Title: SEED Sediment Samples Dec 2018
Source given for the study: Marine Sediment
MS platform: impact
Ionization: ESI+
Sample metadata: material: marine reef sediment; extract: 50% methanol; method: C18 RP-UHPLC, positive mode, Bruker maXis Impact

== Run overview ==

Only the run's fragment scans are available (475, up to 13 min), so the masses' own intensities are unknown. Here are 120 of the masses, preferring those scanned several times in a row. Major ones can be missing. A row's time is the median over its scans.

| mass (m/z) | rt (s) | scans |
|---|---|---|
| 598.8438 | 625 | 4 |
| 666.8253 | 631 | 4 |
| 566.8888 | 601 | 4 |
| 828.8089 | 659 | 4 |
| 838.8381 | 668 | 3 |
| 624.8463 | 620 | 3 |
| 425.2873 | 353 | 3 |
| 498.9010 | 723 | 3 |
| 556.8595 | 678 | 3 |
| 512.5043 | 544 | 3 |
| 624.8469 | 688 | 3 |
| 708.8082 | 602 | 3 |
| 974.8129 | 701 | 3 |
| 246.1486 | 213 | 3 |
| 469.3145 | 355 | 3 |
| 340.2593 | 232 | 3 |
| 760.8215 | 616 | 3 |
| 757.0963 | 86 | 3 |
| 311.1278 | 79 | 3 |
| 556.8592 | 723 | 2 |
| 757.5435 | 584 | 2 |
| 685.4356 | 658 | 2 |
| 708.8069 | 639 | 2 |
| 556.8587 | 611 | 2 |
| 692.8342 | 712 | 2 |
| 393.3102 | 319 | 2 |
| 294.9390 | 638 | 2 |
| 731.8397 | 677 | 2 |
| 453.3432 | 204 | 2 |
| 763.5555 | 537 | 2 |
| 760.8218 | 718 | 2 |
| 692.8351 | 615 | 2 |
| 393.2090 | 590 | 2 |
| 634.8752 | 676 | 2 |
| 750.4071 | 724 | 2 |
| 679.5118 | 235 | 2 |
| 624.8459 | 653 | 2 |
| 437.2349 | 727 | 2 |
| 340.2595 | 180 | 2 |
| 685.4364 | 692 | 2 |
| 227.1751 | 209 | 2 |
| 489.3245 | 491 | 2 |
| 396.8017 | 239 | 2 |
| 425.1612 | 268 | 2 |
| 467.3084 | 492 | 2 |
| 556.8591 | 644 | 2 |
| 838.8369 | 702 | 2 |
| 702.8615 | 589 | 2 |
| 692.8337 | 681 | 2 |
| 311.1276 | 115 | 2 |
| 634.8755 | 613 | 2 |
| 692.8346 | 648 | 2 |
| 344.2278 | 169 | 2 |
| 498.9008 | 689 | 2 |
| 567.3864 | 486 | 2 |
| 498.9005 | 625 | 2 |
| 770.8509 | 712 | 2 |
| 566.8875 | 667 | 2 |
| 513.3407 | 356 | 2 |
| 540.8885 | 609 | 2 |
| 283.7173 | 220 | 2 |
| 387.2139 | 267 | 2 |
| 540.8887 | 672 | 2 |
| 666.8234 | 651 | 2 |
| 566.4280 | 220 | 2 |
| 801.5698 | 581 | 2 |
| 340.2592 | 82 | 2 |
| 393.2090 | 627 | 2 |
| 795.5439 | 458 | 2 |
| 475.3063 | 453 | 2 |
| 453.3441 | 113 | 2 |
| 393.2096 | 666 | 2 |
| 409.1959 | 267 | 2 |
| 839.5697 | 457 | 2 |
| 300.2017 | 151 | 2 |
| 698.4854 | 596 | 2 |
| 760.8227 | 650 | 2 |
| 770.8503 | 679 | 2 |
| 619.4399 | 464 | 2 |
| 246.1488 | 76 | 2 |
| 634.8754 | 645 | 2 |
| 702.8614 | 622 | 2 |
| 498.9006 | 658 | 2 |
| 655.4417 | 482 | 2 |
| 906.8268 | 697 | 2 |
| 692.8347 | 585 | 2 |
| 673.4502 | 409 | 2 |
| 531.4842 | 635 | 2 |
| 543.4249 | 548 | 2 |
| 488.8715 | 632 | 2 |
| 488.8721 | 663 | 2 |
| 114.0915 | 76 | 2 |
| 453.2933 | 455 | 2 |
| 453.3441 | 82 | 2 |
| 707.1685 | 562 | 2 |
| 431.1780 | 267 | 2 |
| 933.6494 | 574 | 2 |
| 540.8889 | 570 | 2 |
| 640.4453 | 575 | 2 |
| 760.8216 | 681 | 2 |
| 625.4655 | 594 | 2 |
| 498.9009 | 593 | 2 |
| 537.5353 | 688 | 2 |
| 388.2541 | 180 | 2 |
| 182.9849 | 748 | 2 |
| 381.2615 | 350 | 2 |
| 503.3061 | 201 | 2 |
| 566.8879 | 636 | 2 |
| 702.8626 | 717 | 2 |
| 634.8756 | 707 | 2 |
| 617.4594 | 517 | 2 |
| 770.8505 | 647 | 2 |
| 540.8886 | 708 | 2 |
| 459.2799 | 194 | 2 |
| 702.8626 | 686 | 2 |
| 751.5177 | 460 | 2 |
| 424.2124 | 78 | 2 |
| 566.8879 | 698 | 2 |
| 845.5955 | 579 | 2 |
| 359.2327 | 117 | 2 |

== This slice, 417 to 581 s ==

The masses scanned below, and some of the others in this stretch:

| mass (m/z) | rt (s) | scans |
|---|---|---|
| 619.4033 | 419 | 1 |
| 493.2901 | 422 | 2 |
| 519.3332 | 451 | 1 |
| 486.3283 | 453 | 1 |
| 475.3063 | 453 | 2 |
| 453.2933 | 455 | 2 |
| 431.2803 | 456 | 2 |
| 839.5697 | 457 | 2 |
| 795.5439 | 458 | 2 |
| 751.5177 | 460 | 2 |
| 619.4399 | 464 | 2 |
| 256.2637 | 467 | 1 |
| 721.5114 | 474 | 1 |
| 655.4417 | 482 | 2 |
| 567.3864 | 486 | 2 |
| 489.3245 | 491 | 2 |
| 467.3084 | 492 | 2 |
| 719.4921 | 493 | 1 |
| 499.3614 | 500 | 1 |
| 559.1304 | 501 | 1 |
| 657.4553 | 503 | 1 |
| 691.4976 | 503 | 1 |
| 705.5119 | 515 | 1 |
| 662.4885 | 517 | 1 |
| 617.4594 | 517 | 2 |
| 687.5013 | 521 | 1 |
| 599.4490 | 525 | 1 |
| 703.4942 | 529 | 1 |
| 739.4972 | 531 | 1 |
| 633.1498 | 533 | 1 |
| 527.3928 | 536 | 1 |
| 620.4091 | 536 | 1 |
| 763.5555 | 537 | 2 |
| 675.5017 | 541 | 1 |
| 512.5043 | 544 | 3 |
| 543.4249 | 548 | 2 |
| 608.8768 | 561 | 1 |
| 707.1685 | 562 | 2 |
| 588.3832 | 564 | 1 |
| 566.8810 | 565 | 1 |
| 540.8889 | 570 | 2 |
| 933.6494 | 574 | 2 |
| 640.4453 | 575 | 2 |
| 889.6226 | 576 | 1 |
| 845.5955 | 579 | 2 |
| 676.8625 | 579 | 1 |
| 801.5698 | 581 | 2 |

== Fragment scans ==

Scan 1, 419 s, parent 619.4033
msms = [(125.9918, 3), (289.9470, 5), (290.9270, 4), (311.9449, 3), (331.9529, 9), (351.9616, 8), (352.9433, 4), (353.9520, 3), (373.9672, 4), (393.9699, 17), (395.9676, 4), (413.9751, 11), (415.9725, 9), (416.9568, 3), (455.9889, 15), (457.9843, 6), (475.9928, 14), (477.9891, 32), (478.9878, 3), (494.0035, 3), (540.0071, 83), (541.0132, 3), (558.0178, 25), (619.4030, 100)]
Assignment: Ion formula probably C30H60NaO11+. Some main peaks are unassigned, so the spectrum may be mixed.

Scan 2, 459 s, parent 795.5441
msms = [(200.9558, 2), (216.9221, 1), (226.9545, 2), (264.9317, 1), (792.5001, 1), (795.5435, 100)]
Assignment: Ion formula probably C39H80NaO14+. Another ion of the same compound would help confirm this.

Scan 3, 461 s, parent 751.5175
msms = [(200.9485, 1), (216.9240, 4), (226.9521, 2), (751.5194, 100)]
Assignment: Composition C37H76NaO13+; not identified further. Another ion of the same compound would help confirm this.

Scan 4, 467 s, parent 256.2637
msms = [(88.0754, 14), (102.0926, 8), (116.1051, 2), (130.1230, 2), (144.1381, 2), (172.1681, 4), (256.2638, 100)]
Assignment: [M+H]+ of C16H33NO; probably Palmitamide, CCCCCCCCCCCCCCCC(N)=O or a near isomer. Class: Fatty Acyls.
Peak assignments:
m/z 88.0754 C4H10NO+
m/z 130.1230 C7H16NO+
m/z 144.1381 C8H18NO+
m/z 256.2638 C16H34NO+ (precursor)

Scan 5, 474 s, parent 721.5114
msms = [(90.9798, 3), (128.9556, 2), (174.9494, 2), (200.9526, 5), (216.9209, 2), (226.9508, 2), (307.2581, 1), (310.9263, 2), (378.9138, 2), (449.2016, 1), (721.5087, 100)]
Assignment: Ion formula probably C38H73O12+. This scan alone may not settle the call.

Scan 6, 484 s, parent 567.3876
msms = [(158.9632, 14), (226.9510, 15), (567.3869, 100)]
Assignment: Ion formula probably C30H56NaO8+. This scan alone may not settle the call.

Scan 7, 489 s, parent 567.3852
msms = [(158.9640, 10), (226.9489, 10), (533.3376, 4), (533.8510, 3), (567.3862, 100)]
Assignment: Ion formula probably C30H56NaO8+. This scan alone may not settle the call.

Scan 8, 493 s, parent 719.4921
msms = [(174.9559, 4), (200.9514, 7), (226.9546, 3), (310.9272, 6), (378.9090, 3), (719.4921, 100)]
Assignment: Ion formula probably C36H72NaO12+. Another ion of the same compound would help confirm this.

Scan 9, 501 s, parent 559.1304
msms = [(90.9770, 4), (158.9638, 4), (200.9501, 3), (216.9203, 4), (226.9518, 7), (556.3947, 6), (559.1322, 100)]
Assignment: Likely siloxane background ion. This scan alone may not settle the call.

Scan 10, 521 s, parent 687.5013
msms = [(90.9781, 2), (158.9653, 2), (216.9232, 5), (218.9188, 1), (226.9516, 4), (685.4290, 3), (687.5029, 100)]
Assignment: Likely inorganic or metal-containing ion.

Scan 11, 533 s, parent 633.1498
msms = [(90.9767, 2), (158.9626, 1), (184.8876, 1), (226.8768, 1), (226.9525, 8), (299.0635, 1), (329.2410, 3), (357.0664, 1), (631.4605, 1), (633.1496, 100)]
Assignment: Ion formula probably C33H31Cl2N4O3S+. This scan alone may not settle the call.
Structure candidates for C33H30Cl2N4O3S [M+H]+, most likely first:
Cc1cc(C)c(C2C(C#N)=C(N)N(c3ccc(Cl)c([N+](=O)[O-])c3)C3=C2C(=O)CC(C)(C)C3)cc1CSc1ccc(Cl)cc1, p=8%
Cc1cc(CSc2ccc(Cl)cc2)c(C)c(C2C(C#N)=C(N)N(c3cc([N+](=O)[O-])ccc3Cl)C3=C2C(=O)CC(C)(C)C3)c1, p=4%
Cc1cc(C)c(C2C(C#N)=C(N)N(c3cc([N+](=O)[O-])ccc3Cl)C3=C2C(=O)CC(C)(C)C3)cc1CSc1ccc(Cl)cc1, p=4%
Cc1cc(C)c(C2C(C#N)=C(N)N(c3ccc(Cl)cc3[N+](=O)[O-])C3=C2C(=O)CC(C)(C)C3)cc1CSc1ccc(Cl)cc1, p=3%
Cc1cc(CSc2ccc(Cl)cc2)c(C)c(C2C(C#N)=C(N)N(c3ccc(Cl)c([N+](=O)[O-])c3)C3=C2C(=O)CC(C)(C)C3)c1, p=3%
none of these, p=78%

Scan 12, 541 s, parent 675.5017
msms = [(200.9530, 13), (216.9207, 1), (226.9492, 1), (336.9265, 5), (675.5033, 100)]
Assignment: Likely inorganic or metal-containing ion.

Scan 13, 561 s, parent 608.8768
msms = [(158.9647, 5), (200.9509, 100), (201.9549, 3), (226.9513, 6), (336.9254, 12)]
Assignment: Likely inorganic or metal-containing ion.

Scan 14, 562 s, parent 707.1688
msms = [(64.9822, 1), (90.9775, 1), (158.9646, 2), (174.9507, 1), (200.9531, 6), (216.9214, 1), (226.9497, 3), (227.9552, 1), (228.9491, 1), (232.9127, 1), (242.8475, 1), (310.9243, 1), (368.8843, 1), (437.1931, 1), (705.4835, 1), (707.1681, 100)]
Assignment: Likely siloxane background ion. This scan alone may not settle the call.

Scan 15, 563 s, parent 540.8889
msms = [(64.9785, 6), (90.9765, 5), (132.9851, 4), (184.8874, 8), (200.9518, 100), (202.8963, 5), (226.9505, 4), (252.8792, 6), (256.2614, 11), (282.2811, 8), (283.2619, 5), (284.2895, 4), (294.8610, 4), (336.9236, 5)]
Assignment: Likely inorganic or metal-containing ion.

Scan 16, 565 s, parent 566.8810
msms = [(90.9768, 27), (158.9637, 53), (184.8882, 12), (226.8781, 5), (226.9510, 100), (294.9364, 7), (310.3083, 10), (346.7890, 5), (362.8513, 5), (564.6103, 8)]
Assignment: Likely inorganic or metal-containing ion.

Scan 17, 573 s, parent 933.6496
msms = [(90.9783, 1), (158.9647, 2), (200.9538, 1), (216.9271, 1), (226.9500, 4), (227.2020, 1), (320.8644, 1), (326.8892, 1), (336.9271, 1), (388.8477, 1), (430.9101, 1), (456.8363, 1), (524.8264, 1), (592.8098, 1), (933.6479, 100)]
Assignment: Ion formula probably C48H94NaO15+. Another ion of the same compound would help confirm this.

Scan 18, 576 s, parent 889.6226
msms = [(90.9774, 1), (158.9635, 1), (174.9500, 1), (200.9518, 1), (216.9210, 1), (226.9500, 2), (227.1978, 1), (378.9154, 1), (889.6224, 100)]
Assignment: Ion formula probably C46H90NaO14+. This scan alone may not settle the call.

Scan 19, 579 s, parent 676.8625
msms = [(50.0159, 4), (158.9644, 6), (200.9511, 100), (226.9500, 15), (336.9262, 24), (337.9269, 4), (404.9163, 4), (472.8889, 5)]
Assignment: Likely inorganic or metal-containing ion.

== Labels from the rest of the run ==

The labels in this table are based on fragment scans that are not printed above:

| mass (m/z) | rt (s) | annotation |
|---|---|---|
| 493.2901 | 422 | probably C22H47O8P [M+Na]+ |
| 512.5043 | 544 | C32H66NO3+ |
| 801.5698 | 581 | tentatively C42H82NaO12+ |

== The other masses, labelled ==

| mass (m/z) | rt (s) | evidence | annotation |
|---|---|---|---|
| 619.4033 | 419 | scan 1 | tentatively C30H60NaO11+ (the spectrum may be mixed) |
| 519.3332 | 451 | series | likely an ethoxylated polymer, one of a series with steps of C2H4O |
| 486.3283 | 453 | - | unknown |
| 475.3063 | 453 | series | likely an ethoxylated polymer, one of a series with steps of C2H4O |
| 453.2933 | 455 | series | likely an ethoxylated polymer, one of a series with steps of C2H4O |
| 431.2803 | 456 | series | likely an ethoxylated polymer, one of a series with steps of C2H4O |
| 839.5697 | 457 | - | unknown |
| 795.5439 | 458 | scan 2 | tentatively C39H80NaO14+ |
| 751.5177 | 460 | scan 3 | probably C37H76NaO13+ |
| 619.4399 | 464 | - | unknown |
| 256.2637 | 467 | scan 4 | likely Palmitamide or an isomer, C16H33NO [M+H]+, usually a lab contaminant |
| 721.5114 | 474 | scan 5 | tentatively C38H73O12+ |
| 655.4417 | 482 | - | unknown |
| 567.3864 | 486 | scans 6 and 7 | tentatively C30H56NaO8+ |
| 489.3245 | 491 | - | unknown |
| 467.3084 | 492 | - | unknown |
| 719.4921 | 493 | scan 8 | tentatively C36H72NaO12+ |
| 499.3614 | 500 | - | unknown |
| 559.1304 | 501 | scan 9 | probably a siloxane background ion |
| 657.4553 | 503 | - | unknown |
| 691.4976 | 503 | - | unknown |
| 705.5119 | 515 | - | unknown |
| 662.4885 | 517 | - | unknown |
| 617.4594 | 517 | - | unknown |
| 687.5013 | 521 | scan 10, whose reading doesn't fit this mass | unknown |
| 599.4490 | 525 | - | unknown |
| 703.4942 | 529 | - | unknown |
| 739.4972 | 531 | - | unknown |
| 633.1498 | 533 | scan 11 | tentatively C33H31Cl2N4O3S+ |
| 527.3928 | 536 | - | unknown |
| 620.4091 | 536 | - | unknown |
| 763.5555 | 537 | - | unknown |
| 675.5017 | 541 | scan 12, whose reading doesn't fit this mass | unknown |
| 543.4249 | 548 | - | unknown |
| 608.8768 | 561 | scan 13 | probably an inorganic or metal-containing ion |
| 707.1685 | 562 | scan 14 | probably a siloxane background ion |
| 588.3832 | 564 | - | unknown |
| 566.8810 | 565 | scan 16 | probably an inorganic or metal-containing ion |
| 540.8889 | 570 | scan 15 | probably an inorganic or metal-containing ion |
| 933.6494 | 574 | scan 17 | tentatively C48H94NaO15+ |
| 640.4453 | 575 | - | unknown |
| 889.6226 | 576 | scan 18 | tentatively C46H90NaO14+ |
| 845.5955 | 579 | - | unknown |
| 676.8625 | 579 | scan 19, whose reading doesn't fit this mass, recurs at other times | unknown (perhaps background, or a peak's tail) |